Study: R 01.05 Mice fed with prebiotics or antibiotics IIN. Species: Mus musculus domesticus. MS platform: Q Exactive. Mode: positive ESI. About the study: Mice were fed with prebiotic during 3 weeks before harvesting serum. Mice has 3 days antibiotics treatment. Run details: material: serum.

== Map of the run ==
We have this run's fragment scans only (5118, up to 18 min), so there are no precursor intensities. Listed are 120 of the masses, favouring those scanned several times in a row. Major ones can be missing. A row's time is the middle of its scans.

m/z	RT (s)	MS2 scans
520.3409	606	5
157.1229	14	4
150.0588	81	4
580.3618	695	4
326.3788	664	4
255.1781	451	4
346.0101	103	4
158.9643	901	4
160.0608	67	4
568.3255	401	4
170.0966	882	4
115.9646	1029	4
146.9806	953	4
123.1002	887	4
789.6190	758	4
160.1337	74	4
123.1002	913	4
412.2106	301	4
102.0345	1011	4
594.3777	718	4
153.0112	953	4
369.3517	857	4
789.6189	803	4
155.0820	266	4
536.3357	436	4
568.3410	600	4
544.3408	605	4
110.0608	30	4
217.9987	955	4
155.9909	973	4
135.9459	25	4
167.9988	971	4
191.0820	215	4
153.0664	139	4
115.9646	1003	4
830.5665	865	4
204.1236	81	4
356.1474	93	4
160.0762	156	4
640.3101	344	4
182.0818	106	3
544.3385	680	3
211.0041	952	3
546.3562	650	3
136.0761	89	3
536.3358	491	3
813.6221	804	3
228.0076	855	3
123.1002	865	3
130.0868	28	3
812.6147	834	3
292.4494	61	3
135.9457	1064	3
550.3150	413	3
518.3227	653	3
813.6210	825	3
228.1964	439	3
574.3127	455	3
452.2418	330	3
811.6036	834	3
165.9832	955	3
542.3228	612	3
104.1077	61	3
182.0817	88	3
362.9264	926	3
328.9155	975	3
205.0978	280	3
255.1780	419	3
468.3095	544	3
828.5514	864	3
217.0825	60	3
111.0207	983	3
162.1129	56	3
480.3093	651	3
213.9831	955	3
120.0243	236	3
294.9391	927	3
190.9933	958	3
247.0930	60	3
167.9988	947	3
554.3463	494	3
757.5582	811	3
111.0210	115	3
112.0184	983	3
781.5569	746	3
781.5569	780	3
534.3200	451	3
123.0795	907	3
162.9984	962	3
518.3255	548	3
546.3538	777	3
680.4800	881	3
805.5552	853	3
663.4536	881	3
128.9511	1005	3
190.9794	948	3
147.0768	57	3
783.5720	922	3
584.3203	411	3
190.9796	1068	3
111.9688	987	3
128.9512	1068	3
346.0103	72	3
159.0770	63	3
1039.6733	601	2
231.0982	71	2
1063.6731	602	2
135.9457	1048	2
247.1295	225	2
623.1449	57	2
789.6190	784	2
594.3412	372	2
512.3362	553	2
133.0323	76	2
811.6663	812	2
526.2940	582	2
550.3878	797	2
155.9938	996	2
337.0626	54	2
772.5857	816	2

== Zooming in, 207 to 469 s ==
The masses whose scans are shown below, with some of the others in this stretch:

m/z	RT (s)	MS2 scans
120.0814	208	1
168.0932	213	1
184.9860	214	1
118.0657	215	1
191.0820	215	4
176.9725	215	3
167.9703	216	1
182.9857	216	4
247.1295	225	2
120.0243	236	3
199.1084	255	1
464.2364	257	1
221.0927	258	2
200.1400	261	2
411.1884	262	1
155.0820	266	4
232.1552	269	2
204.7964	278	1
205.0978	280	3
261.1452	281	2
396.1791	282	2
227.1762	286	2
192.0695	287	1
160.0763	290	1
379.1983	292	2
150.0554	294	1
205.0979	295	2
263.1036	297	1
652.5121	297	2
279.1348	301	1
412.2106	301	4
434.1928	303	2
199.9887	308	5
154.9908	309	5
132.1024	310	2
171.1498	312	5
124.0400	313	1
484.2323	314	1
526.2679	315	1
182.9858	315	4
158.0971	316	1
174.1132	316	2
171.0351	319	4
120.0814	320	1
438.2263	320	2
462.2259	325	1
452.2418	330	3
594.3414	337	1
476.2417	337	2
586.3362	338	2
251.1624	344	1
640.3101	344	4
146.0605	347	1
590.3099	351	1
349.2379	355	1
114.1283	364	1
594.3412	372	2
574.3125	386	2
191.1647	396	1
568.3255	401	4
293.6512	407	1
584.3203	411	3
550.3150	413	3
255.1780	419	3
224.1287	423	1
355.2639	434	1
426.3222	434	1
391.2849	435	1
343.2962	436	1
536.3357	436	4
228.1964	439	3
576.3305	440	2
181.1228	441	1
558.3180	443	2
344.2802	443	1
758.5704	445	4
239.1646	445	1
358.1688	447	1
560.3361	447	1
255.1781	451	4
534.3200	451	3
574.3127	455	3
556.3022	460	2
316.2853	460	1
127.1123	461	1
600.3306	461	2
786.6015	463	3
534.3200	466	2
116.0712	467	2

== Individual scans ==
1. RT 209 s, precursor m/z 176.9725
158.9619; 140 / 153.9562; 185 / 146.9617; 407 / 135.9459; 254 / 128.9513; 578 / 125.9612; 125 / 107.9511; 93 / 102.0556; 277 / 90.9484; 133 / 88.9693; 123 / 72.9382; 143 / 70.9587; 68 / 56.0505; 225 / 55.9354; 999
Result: Likely inorganic or metal-containing ion.

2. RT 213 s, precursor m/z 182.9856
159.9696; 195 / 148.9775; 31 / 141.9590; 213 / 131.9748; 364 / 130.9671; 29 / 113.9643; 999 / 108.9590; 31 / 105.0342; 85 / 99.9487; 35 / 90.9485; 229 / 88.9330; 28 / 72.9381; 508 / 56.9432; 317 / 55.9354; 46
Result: Likely inorganic or metal-containing ion.

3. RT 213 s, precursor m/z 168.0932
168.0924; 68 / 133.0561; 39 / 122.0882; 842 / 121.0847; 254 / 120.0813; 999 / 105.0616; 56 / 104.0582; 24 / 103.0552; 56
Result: Mass differences fit CH2O2 to 122.0882. By mass alone: 103.0552 C8H7+. Formula: undetermined. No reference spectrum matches.

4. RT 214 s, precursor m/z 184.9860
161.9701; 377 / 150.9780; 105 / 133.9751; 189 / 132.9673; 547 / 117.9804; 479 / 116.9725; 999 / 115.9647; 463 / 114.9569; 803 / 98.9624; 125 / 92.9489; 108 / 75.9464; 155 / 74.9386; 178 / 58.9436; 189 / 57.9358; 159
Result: Likely inorganic or metal-containing ion.

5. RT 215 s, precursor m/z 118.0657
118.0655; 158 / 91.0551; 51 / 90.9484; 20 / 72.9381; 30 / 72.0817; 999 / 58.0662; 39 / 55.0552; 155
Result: Tentative composition C8H8N+. Some main peaks are unassigned, so the spectrum may be mixed.

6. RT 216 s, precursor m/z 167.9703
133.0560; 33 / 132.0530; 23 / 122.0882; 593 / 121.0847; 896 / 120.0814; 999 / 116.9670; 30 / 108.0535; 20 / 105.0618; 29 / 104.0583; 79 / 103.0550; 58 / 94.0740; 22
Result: Formula: undetermined. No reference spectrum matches.

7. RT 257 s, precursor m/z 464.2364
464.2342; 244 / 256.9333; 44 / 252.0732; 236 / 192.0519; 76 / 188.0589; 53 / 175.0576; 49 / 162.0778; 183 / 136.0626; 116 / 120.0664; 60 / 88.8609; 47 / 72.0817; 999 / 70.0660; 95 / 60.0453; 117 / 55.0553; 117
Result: By mass alone: 136.0626 C5H6N5+, 120.0664 C4H10NO3+, 72.0817 C4H10N+, 70.0660 C4H8N+, 60.0453 C2H6NO+, 55.0553 C4H7+. Formula candidates: C18H34N5O9+, score 0.09. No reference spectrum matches.

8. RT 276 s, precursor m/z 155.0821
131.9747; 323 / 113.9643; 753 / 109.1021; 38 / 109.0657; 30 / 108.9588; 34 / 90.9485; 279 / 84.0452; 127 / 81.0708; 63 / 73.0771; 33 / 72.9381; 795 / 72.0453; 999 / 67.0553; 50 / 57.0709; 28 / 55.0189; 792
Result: [M+H]+ of C7H10N2O2, probably N-N--Methylenebisacrylamide, C=CC(=O)NCNC(=O)C=C. Some main peaks are unassigned, so the spectrum may be mixed.

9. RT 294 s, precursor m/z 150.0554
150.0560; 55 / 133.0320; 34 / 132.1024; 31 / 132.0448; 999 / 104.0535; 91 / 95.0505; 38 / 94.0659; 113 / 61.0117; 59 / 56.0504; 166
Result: [M+H]+ of C8H7NO2; best candidate, uncertain: 3H-indole-2,3-diol, OC1=Nc2ccccc2C1O.
Assigned peaks:
  94.0659 = C6H8N+ loss of C2O2
  132.0448 = C8H6NO+ loss of H2O
  150.0560 = C8H8NO2+ precursor
Chance of each structure for C8H7NO2 [M+H]+:
  0.54 3H-indole-2,3-diol, OC1=Nc2ccccc2C1O
  0.05 2-formylphenylformamide, O=CNc1ccccc1C=O
  0.41 none of these

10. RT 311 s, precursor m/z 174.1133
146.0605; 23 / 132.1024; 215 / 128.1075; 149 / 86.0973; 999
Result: [M+H]+ of C8H15NO3; a weak lead is N-acetyl-l-leucine, CC(=O)NC(CC(C)C)C(=O)O or something close to it. Likely class: Carboxylic acids and derivatives.
Assigned peaks:
  86.0973 = C5H12N+ loss of C3H4O3
  128.1075 = C7H14NO+ loss of CH2O2
  132.1024 = C6H14NO2+ loss of C2H2O

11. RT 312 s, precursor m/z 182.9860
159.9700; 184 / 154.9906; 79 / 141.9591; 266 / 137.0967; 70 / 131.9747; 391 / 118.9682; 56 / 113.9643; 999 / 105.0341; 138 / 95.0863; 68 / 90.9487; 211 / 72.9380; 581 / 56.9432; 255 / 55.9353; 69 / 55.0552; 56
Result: Likely inorganic or metal-containing ion. A better scan would help confirm this.

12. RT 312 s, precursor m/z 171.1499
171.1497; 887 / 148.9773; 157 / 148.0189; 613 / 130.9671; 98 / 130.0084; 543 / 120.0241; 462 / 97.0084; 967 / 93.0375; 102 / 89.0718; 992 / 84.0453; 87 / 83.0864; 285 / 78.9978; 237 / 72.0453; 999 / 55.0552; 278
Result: Likely formula C9H18N2O ([M+H]+, ion C9H19N2O+).

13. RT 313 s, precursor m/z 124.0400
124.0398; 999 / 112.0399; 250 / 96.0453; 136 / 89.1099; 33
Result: Tentative composition C6H6NO2+.
Assigned peaks:
  96.0453 = C5H6NO+ loss of CO
  124.0398 = C6H6NO2+ precursor

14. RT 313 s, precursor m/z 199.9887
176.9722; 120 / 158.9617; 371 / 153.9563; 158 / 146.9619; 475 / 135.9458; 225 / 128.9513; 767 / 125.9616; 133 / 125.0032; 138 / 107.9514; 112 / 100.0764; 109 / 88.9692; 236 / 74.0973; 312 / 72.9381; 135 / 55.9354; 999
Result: Likely inorganic or metal-containing ion.

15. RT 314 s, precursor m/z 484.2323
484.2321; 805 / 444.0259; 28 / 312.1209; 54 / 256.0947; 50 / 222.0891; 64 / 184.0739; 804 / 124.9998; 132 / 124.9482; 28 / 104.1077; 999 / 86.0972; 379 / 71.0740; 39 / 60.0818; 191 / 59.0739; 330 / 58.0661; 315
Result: Likely formula C20H38NO10P ([M+H]+, ion C20H39NO10P+). Likely class: Glycerophospholipids.
Assigned peaks:
  58.0661 = C3H8N+
  60.0818 = C3H10N+
  86.0972 = C5H12N+
  104.1077 = C5H14NO+
  124.9998 = C2H6O4P+
  184.0739 = C5H15NO4P+
  484.2321 = C20H39NO10P+ precursor
Chance of each structure for C20H38NO10P [M+H]+:
  0.04 CCCCCC(=O)OCC(COP(=O)([O-])OCC[N+](C)(C)C)OC(=O)CCCCC(=O)O (in silico)
  0.04 CCCCCCC(=O)OCC(COP(=O)([O-])OCC[N+](C)(C)C)OC(=O)CCCC(=O)O (in silico)
  0.03 CCCCCC(=O)OC(COC(=O)CCCCC(=O)O)COP(=O)([O-])OCC[N+](C)(C)C (in silico)
  0.89 none of these

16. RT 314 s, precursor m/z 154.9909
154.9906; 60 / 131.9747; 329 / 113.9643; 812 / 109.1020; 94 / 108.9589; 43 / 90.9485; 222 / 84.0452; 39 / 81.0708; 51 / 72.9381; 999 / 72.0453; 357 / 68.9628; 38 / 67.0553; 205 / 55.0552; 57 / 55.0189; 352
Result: Likely inorganic or metal-containing ion.

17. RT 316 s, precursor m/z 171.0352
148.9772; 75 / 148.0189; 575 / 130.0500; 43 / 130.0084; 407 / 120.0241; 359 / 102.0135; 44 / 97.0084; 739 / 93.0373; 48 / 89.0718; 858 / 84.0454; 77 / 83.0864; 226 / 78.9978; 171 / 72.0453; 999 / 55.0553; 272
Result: By mass alone: 84.0454 C4H6NO+. Formula: undetermined. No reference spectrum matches.

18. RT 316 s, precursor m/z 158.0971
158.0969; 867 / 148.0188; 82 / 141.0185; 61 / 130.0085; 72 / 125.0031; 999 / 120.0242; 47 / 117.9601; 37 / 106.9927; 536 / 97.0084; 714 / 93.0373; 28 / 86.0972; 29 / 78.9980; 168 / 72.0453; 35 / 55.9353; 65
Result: Tentative composition C11H12N+. Possibly formed in the source. Some main peaks are unassigned, so the spectrum may be mixed.

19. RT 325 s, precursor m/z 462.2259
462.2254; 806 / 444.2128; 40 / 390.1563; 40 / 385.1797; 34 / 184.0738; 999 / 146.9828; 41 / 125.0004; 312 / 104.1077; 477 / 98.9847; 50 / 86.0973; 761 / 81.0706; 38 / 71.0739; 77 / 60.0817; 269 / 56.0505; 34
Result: Tentative composition C19H38NNaO8P+. This ion alone may not settle the call.
Assigned peaks:
  60.0817 = C3H10N+
  86.0973 = C5H12N+
  104.1077 = C5H14NO+
  146.9828 = C2H5NaO4P+
  462.2254 = C19H38NNaO8P+ precursor

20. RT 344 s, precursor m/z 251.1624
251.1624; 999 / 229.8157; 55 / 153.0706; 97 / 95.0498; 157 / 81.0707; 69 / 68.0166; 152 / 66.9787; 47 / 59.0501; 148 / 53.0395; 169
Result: Tentative composition C13H24NaO3+.
Assigned peaks:
  53.0395 = C4H5+
  59.0501 = C3H7O+
  66.9787 = CNaO2+
  81.0707 = C6H9+
  95.0498 = C6H7O+
  251.1624 = C13H24NaO3+ precursor
Chance of each structure for C13H24O3 [M+Na]+:
  0.22 7-methoxydodec-4(E)-enoic acid, CCCCCC(CC=CCCC(=O)O)OC
  0.78 none of these

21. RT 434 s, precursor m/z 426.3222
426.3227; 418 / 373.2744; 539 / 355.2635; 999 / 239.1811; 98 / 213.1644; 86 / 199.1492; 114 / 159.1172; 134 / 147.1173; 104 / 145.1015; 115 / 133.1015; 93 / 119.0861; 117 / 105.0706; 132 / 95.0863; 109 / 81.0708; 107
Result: Putatively cholic acid (C24H40O5, [M+NH4]+): CC(CCC(=O)O)C1CCC2C3C(O)CC4CC(O)CCC4(C)C3CC(O)C12C. (Lipids and lipid-like molecules / Steroids and steroid derivatives).
Assigned peaks:
  81.0708 = C6H9+
  95.0863 = C7H11+
  105.0706 = C8H9+
  119.0861 = C9H11+
  133.1015 = C10H13+
  145.1015 = C11H13+
  147.1173 = C11H15+
  159.1172 = C12H15+
  199.1492 = C15H19+
  213.1644 = C16H21+
  373.2744 = C24H37O3+ loss of 2 H2O + NH3
  426.3227 = C24H44NO5+ precursor

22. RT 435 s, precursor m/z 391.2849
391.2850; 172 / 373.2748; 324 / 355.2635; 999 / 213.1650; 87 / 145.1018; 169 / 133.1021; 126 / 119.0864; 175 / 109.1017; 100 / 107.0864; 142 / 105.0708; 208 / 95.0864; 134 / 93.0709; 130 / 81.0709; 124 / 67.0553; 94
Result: Comes out with scan 21, and together they fit one molecule, C24H40O5, as [M+NH4]+ there and [M+H-H2O]+ here. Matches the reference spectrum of cholic acid. Formula C24H40O5, ion [M+H-H2O]+, structure CC(CCC(=O)O)C1CCC2C3C(O)CC4CC(O)CCC4(C)C3CC(O)C12C. A positional isomer or stereoisomer could give the same spectrum. (Lipids and lipid-like molecules / Steroids and steroid derivatives).
Assigned peaks:
  67.0553 = C5H7+
  81.0709 = C6H9+
  93.0709 = C7H9+
  95.0864 = C7H11+
  105.0708 = C8H9+
  107.0864 = C8H11+
  109.1017 = C8H13+
  119.0864 = C9H11+
  133.1021 = C10H13+
  145.1018 = C11H13+
  213.1650 = C16H21+
  373.2748 = C24H37O3+ loss of H2O
  391.2850 = C24H39O4+ precursor

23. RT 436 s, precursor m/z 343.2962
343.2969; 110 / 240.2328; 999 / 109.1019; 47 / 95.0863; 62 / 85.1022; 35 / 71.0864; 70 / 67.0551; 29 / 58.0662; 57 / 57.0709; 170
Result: [M+H]+ of Lauramidopropyl betaine (C19H38N2O3); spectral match. [O-]C(=O)C[N+](C)(C)CCCNC(=O)CCCCCCCCCCC Chain isomers are possible. Belongs to Organic acids and derivatives > Carboxylic acids and derivatives.
Assigned peaks:
  57.0709 = C4H9+
  58.0662 = C3H8N+
  67.0551 = C5H7+
  71.0864 = C5H11+
  85.1022 = C6H13+
  95.0863 = C7H11+
  109.1019 = C8H13+
  240.2328 = C15H30NO+
  343.2969 = C19H39N2O3+ precursor

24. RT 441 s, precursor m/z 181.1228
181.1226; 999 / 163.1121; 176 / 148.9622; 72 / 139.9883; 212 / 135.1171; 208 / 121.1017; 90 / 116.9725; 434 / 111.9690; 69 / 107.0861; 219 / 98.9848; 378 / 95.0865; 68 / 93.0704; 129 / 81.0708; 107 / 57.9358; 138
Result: Composition C11H17O2+; not identified further. Possibly formed in the source.

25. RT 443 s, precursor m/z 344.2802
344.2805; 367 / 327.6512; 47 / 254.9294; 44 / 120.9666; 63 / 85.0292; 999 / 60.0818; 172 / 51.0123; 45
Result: Composition C19H38NO4+; not identified further. Likely class: Fatty Acyls.
Assigned peaks:
  60.0818 = C3H10N+
  85.0292 = C4H5O2+
  344.2805 = C19H38NO4+ precursor

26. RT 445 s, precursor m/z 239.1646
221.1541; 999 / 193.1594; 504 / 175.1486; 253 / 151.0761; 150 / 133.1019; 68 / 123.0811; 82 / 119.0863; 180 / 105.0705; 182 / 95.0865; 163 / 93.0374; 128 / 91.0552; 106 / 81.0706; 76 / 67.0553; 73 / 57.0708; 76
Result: [M+H]+ of 3,4-Dimethyl-5-pentyl-2-furanpropanoic acid (C14H22O3); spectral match. CCCCCc1oc(CCC(=O)O)c(C)c1C. Belongs to Fatty Acyls.
Assigned peaks:
  57.0708 = C4H9+ from *CCCC
  67.0553 = C5H7+
  81.0706 = C6H9+
  91.0552 = C7H7+
  95.0865 = C7H11+
  105.0705 = C8H9+
  119.0863 = C9H11+
  123.0811 = C8H11O+
  133.1019 = C10H13+
  151.0761 = C9H11O2+ loss of C5H12O
  175.1486 = C13H19+ loss of CH2O2 + H2O
  193.1594 = C13H21O+ loss of CH2O2
  221.1541 = C14H21O2+ loss of H2O

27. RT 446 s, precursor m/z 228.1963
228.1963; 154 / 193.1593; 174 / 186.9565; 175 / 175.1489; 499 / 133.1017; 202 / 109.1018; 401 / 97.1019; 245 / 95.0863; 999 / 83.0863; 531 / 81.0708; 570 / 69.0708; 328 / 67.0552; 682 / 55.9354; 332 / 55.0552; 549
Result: Composition C13H26NO2+; not identified further.
Assigned peaks:
  55.0552 = C4H7+
  67.0552 = C5H7+
  69.0708 = C5H9+
  81.0708 = C6H9+
  83.0863 = C6H11+
  95.0863 = C7H11+
  97.1019 = C7H13+
  109.1018 = C8H13+
  133.1017 = C10H13+
  175.1489 = C13H19+ loss of 2 H2O + NH3
  193.1593 = C13H21O+ loss of H2O + NH3
  228.1963 = C13H26NO2+ precursor

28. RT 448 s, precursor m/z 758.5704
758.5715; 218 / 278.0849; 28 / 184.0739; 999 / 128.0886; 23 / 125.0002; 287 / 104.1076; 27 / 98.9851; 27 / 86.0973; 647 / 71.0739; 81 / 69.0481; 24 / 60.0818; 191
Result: Level 3: PC 34:2 | C42H80NO8P | [M+H]+.
Assigned peaks:
  60.0818 = C3H10N+
  86.0973 = C5H12N+
  125.0002 = C2H6O4P+
  184.0739 = C5H15NO4P+
  758.5715 = C42H81NO8P+ precursor

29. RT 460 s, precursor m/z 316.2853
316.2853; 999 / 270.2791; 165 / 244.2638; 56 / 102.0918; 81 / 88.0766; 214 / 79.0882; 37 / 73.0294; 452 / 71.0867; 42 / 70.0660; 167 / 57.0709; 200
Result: Composition C18H38NO3+; not identified further.
Assigned peaks:
  57.0709 = C4H9+
  70.0660 = C4H8N+
  71.0867 = C5H11+
  73.0294 = C3H5O2+
  88.0766 = C4H10NO+
  102.0918 = C5H12NO+
  316.2853 = C18H38NO3+ precursor

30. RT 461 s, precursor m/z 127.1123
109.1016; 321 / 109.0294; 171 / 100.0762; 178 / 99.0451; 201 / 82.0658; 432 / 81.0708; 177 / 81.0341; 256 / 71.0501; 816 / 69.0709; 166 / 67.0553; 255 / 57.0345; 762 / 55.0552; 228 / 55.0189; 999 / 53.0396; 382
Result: Composition C8H15O+; not identified further.
Assigned peaks:
  53.0396 = C4H5+ loss of C4H10O
  55.0189 = C3H3O+ loss of C5H12
  55.0552 = C4H7+ loss of C4H8O
  57.0345 = C3H5O+ loss of C5H10
  67.0553 = C5H7+ loss of C3H8O
  69.0709 = C5H9+ loss of C3H6O
  71.0501 = C4H7O+ loss of C4H8
  81.0708 = C6H9+ loss of C2H6O
  109.1016 = C8H13+ loss of H2O
Chance of each structure for C8H14O [M+H]+:
  0.19 Oct-1-en-3-one, C=CC(=O)CCCCC
  0.13 octenal, CCCCCC=CC=O
  0.10 sulcatone, CC(=O)CCC=C(C)C
  0.09 5-methylhept-1-en-3-one, C=CC(=O)CC(C)CC
  0.49 none of these

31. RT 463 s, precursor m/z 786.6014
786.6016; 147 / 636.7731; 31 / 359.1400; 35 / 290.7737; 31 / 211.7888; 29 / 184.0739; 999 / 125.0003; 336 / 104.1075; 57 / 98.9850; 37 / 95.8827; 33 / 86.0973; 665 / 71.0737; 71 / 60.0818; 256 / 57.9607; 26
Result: [M+H]+ of PC 36:2, C44H84NO8P (rule-based lipid annotation).
Assigned peaks:
  60.0818 = C3H10N+
  86.0973 = C5H12N+
  104.1075 = C5H14NO+
  125.0003 = C2H6O4P+
  184.0739 = C5H15NO4P+
  786.6016 = C44H85NO8P+ precursor

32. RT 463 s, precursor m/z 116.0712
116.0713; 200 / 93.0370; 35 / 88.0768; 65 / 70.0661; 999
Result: Composition C5H10NO2+; not identified further. Likely class: Carboxylic acids and derivatives. Possibly formed in the source.
Assigned peaks:
  70.0661 = C4H8N+ loss of CH2O2
  88.0768 = C4H10NO+ loss of CO
  116.0713 = C5H10NO2+ precursor

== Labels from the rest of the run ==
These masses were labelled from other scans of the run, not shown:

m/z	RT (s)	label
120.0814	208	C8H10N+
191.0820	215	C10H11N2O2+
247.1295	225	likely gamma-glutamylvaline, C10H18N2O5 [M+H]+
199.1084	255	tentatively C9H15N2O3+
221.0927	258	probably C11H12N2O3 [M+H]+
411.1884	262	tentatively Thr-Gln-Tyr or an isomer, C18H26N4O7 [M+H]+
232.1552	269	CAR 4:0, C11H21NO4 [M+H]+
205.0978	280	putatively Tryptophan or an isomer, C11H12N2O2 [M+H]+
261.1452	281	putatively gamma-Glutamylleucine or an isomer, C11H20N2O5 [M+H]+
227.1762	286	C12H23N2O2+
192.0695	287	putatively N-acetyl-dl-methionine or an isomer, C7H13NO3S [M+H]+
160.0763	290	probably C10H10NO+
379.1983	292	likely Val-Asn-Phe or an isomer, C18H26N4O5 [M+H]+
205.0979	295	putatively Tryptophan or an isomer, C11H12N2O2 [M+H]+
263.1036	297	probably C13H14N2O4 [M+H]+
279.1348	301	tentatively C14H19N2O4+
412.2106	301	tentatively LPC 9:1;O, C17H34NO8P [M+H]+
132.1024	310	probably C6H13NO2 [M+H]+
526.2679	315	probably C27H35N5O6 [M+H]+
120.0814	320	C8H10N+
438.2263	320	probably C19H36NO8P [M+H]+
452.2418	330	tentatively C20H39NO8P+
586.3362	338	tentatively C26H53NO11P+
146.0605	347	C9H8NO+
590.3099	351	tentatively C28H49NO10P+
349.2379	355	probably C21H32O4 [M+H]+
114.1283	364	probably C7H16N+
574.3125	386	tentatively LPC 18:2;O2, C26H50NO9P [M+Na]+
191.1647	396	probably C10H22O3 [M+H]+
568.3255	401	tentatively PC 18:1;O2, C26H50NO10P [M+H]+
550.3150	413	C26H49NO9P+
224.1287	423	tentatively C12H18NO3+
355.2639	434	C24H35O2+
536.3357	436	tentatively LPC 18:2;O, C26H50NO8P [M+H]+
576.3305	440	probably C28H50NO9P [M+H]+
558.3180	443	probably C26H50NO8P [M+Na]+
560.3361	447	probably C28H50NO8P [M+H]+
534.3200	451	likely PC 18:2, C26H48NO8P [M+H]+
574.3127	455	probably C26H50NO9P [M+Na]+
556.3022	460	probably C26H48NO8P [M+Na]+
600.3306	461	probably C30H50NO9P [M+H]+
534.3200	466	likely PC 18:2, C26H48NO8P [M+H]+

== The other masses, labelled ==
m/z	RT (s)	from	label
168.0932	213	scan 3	unknown
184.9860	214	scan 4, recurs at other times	probably an inorganic or metal-containing ion (perhaps background, or a peak's tail)
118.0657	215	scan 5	tentatively C8H8N+ (the spectrum may be mixed)
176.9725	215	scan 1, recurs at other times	probably an inorganic or metal-containing ion (perhaps background, or a peak's tail)
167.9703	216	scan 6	unknown
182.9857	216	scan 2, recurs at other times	probably an inorganic or metal-containing ion (perhaps background, or a peak's tail)
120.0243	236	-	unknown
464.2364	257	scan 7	unknown
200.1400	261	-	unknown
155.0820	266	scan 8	likely N-N--Methylenebisacrylamide, C7H10N2O2 [M+H]+ (the spectrum may be mixed)
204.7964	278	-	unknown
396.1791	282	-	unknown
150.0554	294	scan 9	tentatively 3H-indole-2,3-diol, C8H7NO2 [M+H]+
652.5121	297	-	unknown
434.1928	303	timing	probably [M+Na]+ of the molecule that gives 412.2106 (tentatively LPC 9:1;O)
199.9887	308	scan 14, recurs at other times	probably an inorganic or metal-containing ion (perhaps background, or a peak's tail)
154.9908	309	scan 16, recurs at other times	probably an inorganic or metal-containing ion (perhaps background, or a peak's tail)
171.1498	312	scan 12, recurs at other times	probably C9H18N2O [M+H]+ (perhaps background, or a peak's tail)
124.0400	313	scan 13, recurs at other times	tentatively C6H6NO2+ (perhaps background, or a peak's tail)
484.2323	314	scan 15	probably C20H38NO10P [M+H]+
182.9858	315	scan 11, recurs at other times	probably an inorganic or metal-containing ion (perhaps background, or a peak's tail)
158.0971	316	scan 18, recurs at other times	tentatively C11H12N+ (the spectrum may be mixed) (perhaps background, or a peak's tail)
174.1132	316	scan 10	tentatively N-acetyl-l-leucine or an isomer, C8H15NO3 [M+H]+
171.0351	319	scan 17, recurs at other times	unknown (perhaps background, or a peak's tail)
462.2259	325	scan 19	tentatively C19H38NNaO8P+
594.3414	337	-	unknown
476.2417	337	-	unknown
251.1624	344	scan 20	tentatively C13H24NaO3+
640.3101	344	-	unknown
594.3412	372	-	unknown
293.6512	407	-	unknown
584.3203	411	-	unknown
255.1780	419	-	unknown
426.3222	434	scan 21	putatively cholic acid, C24H40O5 [M+NH4]+
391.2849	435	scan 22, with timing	probably [M+H-H2O]+ of the molecule that gives 426.3222 (putatively cholic acid)
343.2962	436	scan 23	putatively Lauramidopropyl betaine or an isomer, C19H38N2O3 [M+H]+, usually a lab contaminant
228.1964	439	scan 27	C13H26NO2+
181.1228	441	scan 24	probably C11H17O2+
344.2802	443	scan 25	C19H38NO4+
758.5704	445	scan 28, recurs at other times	PC 34:2, C42H80NO8P [M+H]+ (perhaps background, or a peak's tail)
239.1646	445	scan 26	putatively 3,4-Dimethyl-5-pentyl-2-furanpropanoic acid, C14H22O3 [M+H]+
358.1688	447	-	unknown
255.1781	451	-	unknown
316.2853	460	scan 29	C18H38NO3+
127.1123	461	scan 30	C8H15O+
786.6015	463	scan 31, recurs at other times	PC 36:2, C44H84NO8P [M+H]+ (perhaps background, or a peak's tail)
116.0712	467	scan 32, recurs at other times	C5H10NO2+ (perhaps background, or a peak's tail)

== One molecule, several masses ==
- At 301 s, 2 masses probably come from one molecule, tentatively LPC 9:1;O (C17H34NO8P): 412.2106 [M+H]+ and 434.1928 [M+Na]+.
- At 434 s, 2 masses probably come from one molecule, putatively cholic acid (C24H40O5): 426.3222 [M+NH4]+ and 391.2849 [M+H-H2O]+.